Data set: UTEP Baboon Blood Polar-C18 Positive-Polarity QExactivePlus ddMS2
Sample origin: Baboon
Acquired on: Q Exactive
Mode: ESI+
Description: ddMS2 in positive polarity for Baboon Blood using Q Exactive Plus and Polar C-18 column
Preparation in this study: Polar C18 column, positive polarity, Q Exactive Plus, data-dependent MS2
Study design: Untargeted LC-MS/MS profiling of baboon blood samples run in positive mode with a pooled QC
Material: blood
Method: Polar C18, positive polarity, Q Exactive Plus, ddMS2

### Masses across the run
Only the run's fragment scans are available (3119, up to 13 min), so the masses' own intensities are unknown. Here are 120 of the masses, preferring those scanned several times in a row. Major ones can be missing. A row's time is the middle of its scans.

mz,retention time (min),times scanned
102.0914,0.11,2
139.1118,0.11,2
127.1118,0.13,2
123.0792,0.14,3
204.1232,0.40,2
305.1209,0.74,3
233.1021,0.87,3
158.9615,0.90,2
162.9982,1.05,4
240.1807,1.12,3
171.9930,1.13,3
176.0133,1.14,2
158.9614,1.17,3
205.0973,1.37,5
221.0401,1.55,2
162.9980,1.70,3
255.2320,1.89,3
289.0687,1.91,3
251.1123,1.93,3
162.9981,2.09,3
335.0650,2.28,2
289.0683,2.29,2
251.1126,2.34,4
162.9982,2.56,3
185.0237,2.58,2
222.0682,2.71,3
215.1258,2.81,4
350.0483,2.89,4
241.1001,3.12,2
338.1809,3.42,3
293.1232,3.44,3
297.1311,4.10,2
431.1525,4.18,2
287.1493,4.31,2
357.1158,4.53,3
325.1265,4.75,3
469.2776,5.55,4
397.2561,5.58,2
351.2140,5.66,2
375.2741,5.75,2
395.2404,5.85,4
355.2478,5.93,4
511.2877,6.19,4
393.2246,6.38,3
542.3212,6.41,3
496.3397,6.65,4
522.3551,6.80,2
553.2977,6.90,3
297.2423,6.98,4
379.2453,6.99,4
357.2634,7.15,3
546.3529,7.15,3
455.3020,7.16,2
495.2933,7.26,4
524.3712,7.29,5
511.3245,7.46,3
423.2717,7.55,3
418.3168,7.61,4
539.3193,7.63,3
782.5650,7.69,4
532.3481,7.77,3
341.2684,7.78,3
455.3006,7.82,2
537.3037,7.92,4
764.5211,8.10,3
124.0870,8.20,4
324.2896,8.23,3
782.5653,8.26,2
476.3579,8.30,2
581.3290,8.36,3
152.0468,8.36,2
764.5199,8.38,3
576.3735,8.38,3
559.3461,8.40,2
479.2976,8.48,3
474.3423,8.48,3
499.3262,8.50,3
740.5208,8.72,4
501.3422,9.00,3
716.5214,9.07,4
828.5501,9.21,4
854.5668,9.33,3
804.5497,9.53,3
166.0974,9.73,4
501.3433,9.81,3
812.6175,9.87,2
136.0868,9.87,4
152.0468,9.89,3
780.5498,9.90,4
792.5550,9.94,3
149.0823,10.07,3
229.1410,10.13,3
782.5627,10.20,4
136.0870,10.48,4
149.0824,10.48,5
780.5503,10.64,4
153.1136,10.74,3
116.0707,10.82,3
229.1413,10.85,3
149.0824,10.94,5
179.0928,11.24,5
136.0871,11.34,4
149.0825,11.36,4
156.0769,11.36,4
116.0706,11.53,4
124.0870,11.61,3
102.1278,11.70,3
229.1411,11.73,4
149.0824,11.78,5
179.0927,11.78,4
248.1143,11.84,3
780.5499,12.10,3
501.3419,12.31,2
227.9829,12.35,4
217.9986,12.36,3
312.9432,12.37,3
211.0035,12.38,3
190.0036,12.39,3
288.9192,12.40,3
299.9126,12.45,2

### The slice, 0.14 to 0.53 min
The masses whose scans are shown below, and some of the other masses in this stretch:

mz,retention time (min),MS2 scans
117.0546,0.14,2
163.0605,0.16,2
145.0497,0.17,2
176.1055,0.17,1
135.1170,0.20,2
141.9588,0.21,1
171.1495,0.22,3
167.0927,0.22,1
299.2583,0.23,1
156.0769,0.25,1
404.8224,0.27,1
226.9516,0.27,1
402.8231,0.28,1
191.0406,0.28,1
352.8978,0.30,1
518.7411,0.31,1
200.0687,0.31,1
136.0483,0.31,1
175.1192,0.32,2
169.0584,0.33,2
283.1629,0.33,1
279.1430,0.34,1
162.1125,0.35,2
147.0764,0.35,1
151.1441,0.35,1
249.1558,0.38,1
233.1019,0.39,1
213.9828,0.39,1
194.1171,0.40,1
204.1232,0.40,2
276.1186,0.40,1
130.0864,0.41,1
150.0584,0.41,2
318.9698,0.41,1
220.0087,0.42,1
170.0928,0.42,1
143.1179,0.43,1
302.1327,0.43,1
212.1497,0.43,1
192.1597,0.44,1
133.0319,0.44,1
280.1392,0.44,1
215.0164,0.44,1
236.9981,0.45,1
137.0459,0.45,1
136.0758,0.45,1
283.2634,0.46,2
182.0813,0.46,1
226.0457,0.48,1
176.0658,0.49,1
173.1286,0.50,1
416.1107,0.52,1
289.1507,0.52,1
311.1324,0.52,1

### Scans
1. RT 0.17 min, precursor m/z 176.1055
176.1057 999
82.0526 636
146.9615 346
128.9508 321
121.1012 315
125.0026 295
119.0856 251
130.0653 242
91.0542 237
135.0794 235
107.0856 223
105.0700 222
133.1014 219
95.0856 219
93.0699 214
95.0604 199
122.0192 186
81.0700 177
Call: By mass alone: 133.1014 C10H13+, 130.0653 C9H8N+, 121.1012 C9H13+, 119.0856 C9H11+, 107.0856 C8H11+, 105.0700 C8H9+, 95.0856 C7H11+, 93.0699 C7H9+, 91.0542 C7H7+, 81.0700 C6H9+. Possible markers: 130.0653 (indole methylene), 91.0542 (benzyl or tropylium).

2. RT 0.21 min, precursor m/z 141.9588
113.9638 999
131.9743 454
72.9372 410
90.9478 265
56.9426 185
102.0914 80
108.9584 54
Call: Likely inorganic or metal-containing ion.

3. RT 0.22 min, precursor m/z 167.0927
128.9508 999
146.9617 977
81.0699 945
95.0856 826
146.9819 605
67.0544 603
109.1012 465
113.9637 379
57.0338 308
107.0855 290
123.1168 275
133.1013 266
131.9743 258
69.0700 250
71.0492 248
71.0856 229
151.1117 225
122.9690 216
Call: By mass alone: 109.1012 C8H13+, 107.0855 C8H11+, 95.0856 C7H11+, 71.0856 C5H11+.

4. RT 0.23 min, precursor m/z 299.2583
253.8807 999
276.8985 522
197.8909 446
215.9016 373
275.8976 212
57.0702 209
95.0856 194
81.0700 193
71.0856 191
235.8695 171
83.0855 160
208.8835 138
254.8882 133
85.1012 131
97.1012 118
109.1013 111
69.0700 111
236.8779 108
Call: Ion formula C18H35O3+; adduct and structure open. Some main peaks are unassigned, so the spectrum may be mixed.

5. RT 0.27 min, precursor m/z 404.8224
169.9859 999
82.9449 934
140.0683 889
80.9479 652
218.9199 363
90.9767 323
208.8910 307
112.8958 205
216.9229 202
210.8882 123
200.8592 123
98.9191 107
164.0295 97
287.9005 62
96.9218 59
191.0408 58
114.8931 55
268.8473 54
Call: Likely inorganic or metal-containing ion.

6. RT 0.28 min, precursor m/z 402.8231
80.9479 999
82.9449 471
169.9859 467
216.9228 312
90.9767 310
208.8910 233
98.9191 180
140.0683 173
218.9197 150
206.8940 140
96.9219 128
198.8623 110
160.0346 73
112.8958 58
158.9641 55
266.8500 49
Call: Likely inorganic or metal-containing ion.

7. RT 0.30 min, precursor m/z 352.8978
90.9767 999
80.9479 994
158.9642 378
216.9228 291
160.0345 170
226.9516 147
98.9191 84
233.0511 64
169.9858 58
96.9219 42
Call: Likely inorganic or metal-containing ion.

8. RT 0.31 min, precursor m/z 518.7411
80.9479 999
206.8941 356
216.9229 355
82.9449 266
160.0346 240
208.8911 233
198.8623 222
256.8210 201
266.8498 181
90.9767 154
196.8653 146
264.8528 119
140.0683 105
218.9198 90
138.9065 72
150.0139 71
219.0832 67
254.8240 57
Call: Likely inorganic or metal-containing ion.

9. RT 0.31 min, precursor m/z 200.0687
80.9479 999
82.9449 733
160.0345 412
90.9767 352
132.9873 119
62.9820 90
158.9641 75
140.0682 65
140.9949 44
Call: Tentative composition C7H15KNO3+. This ion alone may not settle the call. Some main peaks are unassigned, so the spectrum may be mixed.

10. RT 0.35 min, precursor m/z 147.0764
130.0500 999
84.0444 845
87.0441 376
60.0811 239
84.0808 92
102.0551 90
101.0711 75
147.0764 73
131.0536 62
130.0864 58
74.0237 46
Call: Likely Glutamine, NC(=O)CCC(N)C(=O)O (C5H10N2O3, [M+H]+). Likely class: Carboxylic acids and derivatives.
Ranked candidates for C5H10N2O3 [M+H]+:
Glutamine, NC(=O)CCC(N)C(=O)O, p=87%
other, p=13%
Assigned peaks:
147.0764 C5H11N2O3+ precursor
130.0500 C5H8NO3+ (NH3 lost)
102.0551 C4H8NO2+ (CH3NO lost)
101.0711 C4H9N2O+ (CH2O2 lost)
87.0441 C4H7O2+ (CH4N2O lost)
84.0444 C4H6NO+ (CH5NO2 lost)
74.0237 C2H4NO2+ (C3H7NO lost)
60.0811 C3H10N+ (C2HNO3 lost)

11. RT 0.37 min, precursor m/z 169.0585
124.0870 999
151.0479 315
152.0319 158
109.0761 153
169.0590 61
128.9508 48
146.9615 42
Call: Appears at about the same time as scan 10, and together they fit one molecule, C5H10N2O3, as [M+H]+ there and [M+Na]+ here. So this ion is probably C5H10N2NaO3+.

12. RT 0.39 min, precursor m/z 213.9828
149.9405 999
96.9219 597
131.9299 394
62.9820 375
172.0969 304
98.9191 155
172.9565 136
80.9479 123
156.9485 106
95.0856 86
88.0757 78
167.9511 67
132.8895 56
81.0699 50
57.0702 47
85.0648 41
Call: Unassigned.

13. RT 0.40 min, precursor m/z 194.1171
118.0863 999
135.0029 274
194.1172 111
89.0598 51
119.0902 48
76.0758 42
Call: Tentative composition C11H16NO2+.
Assigned peaks:
194.1172 C11H16NO2+ precursor
118.0863 C5H12NO2+ (C6H4 lost)
76.0758 C3H10NO+ (C8H6O lost)

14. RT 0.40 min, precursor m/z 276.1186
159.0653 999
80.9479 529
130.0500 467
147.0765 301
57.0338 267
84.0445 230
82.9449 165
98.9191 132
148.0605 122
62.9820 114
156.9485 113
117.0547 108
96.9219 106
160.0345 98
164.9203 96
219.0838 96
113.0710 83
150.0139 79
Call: Ion C10H18N3O6+, likely [M+H]+ of C10H17N3O6; structure open.
Ranked candidates for C10H17N3O6 [M+H]+:
gamma-Glutamylglutamine, NC(=O)CCC(NC(=O)CCC(N)C(=O)O)C(=O)O, p=9%
Gln-Glu, NC(=O)CCC(N)C(=O)NC(CCC(=O)O)C(=O)O, p=6%
other, p=85%
Assigned peaks:
160.0345 C4H6N3O4+ (C6H12O2 lost)
159.0653 C7H11O4+ (C3H7N3O2 lost)
148.0605 C5H10NO4+ (C5H8N2O2 lost)
147.0765 C5H11N2O3+ (C5H7NO3 lost)
130.0500 C5H8NO3+ (C5H10N2O3 lost)
117.0547 C5H9O3+ (C5H9N3O3 lost)
113.0710 C5H9N2O+ (C5H9NO5 lost)
84.0445 C4H6NO+ (C6H12N2O5 lost)
57.0338 C3H5O+

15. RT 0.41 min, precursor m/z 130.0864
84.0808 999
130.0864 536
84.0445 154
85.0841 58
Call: [M+H]+ of C6H11NO2; best candidate, uncertain: Pipecolic acid, O=C(O)C1CCCCN1. Likely class: Carboxylic acids and derivatives.
Ranked candidates for C6H11NO2 [M+H]+:
Pipecolic acid, O=C(O)C1CCCCN1, p=69%
other, p=31%
Assigned peaks:
130.0864 C6H12NO2+ precursor
84.0808 C5H10N+ (CH2O2 lost)
84.0445 C4H6NO+ (C2H6O lost)

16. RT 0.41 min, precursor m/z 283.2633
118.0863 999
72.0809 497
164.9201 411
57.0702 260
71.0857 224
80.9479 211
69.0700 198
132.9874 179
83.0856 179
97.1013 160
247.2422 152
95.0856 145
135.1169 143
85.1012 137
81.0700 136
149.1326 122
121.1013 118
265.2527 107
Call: Ion formula C18H35O2+; adduct and structure open. Some main peaks are unassigned, so the spectrum may be mixed.

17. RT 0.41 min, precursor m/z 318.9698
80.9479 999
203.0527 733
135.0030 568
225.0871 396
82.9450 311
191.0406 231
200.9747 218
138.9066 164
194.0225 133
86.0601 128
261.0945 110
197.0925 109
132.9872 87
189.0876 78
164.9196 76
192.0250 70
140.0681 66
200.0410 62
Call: Mass differences fit C6H12O6 to 138.9066. By mass alone: 86.0601 C4H8NO+.

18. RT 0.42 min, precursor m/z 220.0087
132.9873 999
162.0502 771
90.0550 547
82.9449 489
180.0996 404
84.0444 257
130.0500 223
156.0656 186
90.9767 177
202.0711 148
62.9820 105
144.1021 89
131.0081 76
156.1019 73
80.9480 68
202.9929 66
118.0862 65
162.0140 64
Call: No annotation.

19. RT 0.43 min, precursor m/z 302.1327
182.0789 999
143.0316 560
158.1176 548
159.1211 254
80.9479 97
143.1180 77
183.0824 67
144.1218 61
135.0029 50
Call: By mass alone: 143.1180 C7H15N2O+.

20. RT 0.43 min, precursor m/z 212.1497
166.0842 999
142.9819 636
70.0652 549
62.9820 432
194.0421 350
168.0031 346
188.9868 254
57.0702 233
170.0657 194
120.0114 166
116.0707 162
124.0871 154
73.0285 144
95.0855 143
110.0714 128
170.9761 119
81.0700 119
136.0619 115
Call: By mass alone: 124.0871 C6H10N3+, 110.0714 C5H8N3+.

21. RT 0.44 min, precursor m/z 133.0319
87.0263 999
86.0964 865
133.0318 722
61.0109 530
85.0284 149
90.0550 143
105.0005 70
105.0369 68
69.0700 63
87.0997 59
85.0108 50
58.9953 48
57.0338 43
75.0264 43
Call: Mass differences fit CH2O2 to 87.0263, CH4S to 85.0284. By mass alone: 85.0284 C4H5O2+, 69.0700 C5H9+.

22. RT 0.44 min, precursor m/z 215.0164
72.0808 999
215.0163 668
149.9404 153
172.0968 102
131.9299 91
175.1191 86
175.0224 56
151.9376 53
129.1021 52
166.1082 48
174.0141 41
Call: Tentative composition C6H8NaO7+. The call may need more than this one scan.

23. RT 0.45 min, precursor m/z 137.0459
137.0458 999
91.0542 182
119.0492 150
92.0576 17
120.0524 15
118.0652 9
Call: Ion formula C5H5N4O+; adduct and structure open.

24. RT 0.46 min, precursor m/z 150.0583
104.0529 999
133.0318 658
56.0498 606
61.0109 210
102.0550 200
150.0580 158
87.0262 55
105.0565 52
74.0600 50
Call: Putatively Methionine (C5H11NO2S, [M+H]+): NC(CCSC)C(=O)O. Belongs to Carboxylic acids and derivatives.
Assigned peaks:
150.0580 C5H12NO2S+ precursor
133.0318 C5H9O2S+ (NH3 lost)
104.0529 C4H10NS+ (CH2O2 lost)
102.0550 C4H8NO2+ (CH4S lost)
87.0262 C4H7S+ (CH5NO2 lost)
74.0600 C3H8NO+ (C2H4OS lost)
61.0109 C2H5S+ (C3H7NO2 lost)
56.0498 C3H6N+ (C2H6O2S lost)

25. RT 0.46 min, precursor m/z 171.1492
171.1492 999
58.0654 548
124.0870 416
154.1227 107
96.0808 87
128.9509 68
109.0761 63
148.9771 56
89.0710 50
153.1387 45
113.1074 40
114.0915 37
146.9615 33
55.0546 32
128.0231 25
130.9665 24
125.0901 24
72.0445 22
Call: Ion C9H19N2O+, likely [M+H]+ of C9H18N2O; structure open.
Ranked candidates for C9H18N2O [M+H]+:
CC1(C)CC(=NO)CC(C)(C)N1, p=10%
other, p=90%
Assigned peaks:
171.1492 C9H19N2O+ precursor
154.1227 C9H16NO+ (NH3 lost)
153.1387 C9H17N2+ (H2O lost)
114.0915 C6H12NO+ (C3H7N lost)
113.1074 C6H13N2+ (C3H6O lost)
109.0761 C6H9N2+
96.0808 C6H10N+ (C3H9NO lost)
89.0710 C3H9N2O+ (C6H10 lost)
72.0445 C3H6NO+ (C6H13N lost)
58.0654 C3H8N+ (C6H11NO lost)
55.0546 C4H7+ (C5H12N2O lost)

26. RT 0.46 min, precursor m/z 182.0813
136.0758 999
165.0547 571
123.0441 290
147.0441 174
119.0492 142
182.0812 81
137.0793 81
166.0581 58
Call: Neutral formula C9H11NO3 ([M+H]+); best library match Tyrosine, SMILES NC(Cc1ccc(O)cc1)C(=O)O. Belongs to Carboxylic acids and derivatives.
Assigned peaks:
182.0812 C9H12NO3+ precursor
165.0547 C9H9O3+ (NH3 lost)
147.0441 C9H7O2+ (H2O + NH3 lost)
136.0758 C8H10NO+ (CH2O2 lost)
123.0441 C7H7O2+ (C2H5NO lost)
119.0492 C8H7O+ (CH5NO2 lost)

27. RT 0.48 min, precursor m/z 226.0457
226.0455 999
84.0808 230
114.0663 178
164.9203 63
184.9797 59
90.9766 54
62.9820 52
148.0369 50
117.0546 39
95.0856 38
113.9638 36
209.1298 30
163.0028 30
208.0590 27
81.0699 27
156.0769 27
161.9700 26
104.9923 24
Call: Appears at about the same time as scan 26, and the two masses fit one molecule, C9H11NO3, as [M+H]+ there and [M+2Na-H]+ here. Without that clue: By mass alone: 117.0546 C5H9O3+, 84.0808 C5H10N+. Possible markers: 84.0808 (lysine or pipecolate immonium).

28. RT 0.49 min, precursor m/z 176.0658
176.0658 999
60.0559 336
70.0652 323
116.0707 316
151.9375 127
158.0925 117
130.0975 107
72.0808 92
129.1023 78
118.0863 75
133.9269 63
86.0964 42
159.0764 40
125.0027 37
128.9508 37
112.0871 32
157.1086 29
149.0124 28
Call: No annotation.

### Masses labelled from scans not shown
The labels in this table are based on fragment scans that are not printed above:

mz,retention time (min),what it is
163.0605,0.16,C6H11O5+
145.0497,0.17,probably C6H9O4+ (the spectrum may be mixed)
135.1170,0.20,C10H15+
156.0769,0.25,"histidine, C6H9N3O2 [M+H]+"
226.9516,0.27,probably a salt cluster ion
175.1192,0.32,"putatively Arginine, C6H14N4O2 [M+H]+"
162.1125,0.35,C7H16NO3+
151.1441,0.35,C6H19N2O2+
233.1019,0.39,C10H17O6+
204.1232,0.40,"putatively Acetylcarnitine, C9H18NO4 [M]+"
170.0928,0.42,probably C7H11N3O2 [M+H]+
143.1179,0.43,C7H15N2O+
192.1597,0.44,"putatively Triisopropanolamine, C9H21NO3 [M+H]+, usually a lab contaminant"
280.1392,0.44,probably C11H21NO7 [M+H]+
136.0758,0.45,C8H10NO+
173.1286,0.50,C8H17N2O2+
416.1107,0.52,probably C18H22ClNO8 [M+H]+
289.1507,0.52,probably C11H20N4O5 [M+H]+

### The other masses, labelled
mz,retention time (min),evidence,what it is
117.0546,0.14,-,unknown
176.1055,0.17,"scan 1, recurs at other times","unknown (perhaps background, or a peak's tail)"
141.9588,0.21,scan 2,probably an inorganic or metal-containing ion
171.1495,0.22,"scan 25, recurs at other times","probably C9H18N2O [M+H]+ (perhaps background, or a peak's tail)"
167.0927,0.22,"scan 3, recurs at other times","unknown (perhaps background, or a peak's tail)"
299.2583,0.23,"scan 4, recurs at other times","probably C18H35O3+ (the spectrum may be mixed) (perhaps background, or a peak's tail)"
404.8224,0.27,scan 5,probably an inorganic or metal-containing ion
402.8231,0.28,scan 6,probably an inorganic or metal-containing ion
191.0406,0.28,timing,probably [M+2Na-H]+ of the molecule that gives 147.0764 (likely Glutamine)
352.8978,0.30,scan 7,probably an inorganic or metal-containing ion
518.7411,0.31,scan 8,probably an inorganic or metal-containing ion
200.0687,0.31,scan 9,tentatively C7H15KNO3+ (the spectrum may be mixed)
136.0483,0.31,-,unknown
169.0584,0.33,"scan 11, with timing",probably [M+Na]+ of the molecule that gives 147.0764 (likely Glutamine)
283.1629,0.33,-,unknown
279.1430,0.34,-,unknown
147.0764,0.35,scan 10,"likely Glutamine, C5H10N2O3 [M+H]+"
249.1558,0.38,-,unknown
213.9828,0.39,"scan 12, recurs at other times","unknown (perhaps background, or a peak's tail)"
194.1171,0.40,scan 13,tentatively C11H16NO2+
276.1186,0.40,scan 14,probably C10H17N3O6 [M+H]+
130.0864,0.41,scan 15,"tentatively Pipecolic acid, C6H11NO2 [M+H]+"
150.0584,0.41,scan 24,"putatively Methionine, C5H11NO2S [M+H]+"
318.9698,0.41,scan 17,unknown
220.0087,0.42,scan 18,unknown
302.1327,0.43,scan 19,unknown
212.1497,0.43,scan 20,unknown
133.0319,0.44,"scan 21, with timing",probably [M+H-NH3]+ of the molecule that gives 150.0584 (putatively Methionine)
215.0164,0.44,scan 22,tentatively C6H8NaO7+
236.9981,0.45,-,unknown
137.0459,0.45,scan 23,probably C5H5N4O+
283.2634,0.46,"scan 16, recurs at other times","probably C18H35O2+ (the spectrum may be mixed) (perhaps background, or a peak's tail)"
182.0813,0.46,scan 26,"putatively Tyrosine, C9H11NO3 [M+H]+"
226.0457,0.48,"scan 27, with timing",probably [M+2Na-H]+ of the molecule that gives 182.0813 (putatively Tyrosine)
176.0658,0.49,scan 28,unknown
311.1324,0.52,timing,probably [M+Na]+ of the molecule that gives 289.1507 (C11H20N4O5)

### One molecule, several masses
- At 0.35 min, 3 masses probably come from one molecule, likely Glutamine (C5H10N2O3): 147.0764 [M+H]+, 169.0584 [M+Na]+ and 191.0406 [M+2Na-H]+.
- At 0.41 min, 2 masses probably come from one molecule, putatively Methionine (C5H11NO2S): 150.0584 [M+H]+ and 133.0319 [M+H-NH3]+.
- At 0.46 min, 2 masses probably come from one molecule, putatively Tyrosine (C9H11NO3): 182.0813 [M+H]+ and 226.0457 [M+2Na-H]+.
- At 0.52 min, 2 masses probably come from one molecule, C11H20N4O5: 289.1507 [M+H]+ and 311.1324 [M+Na]+.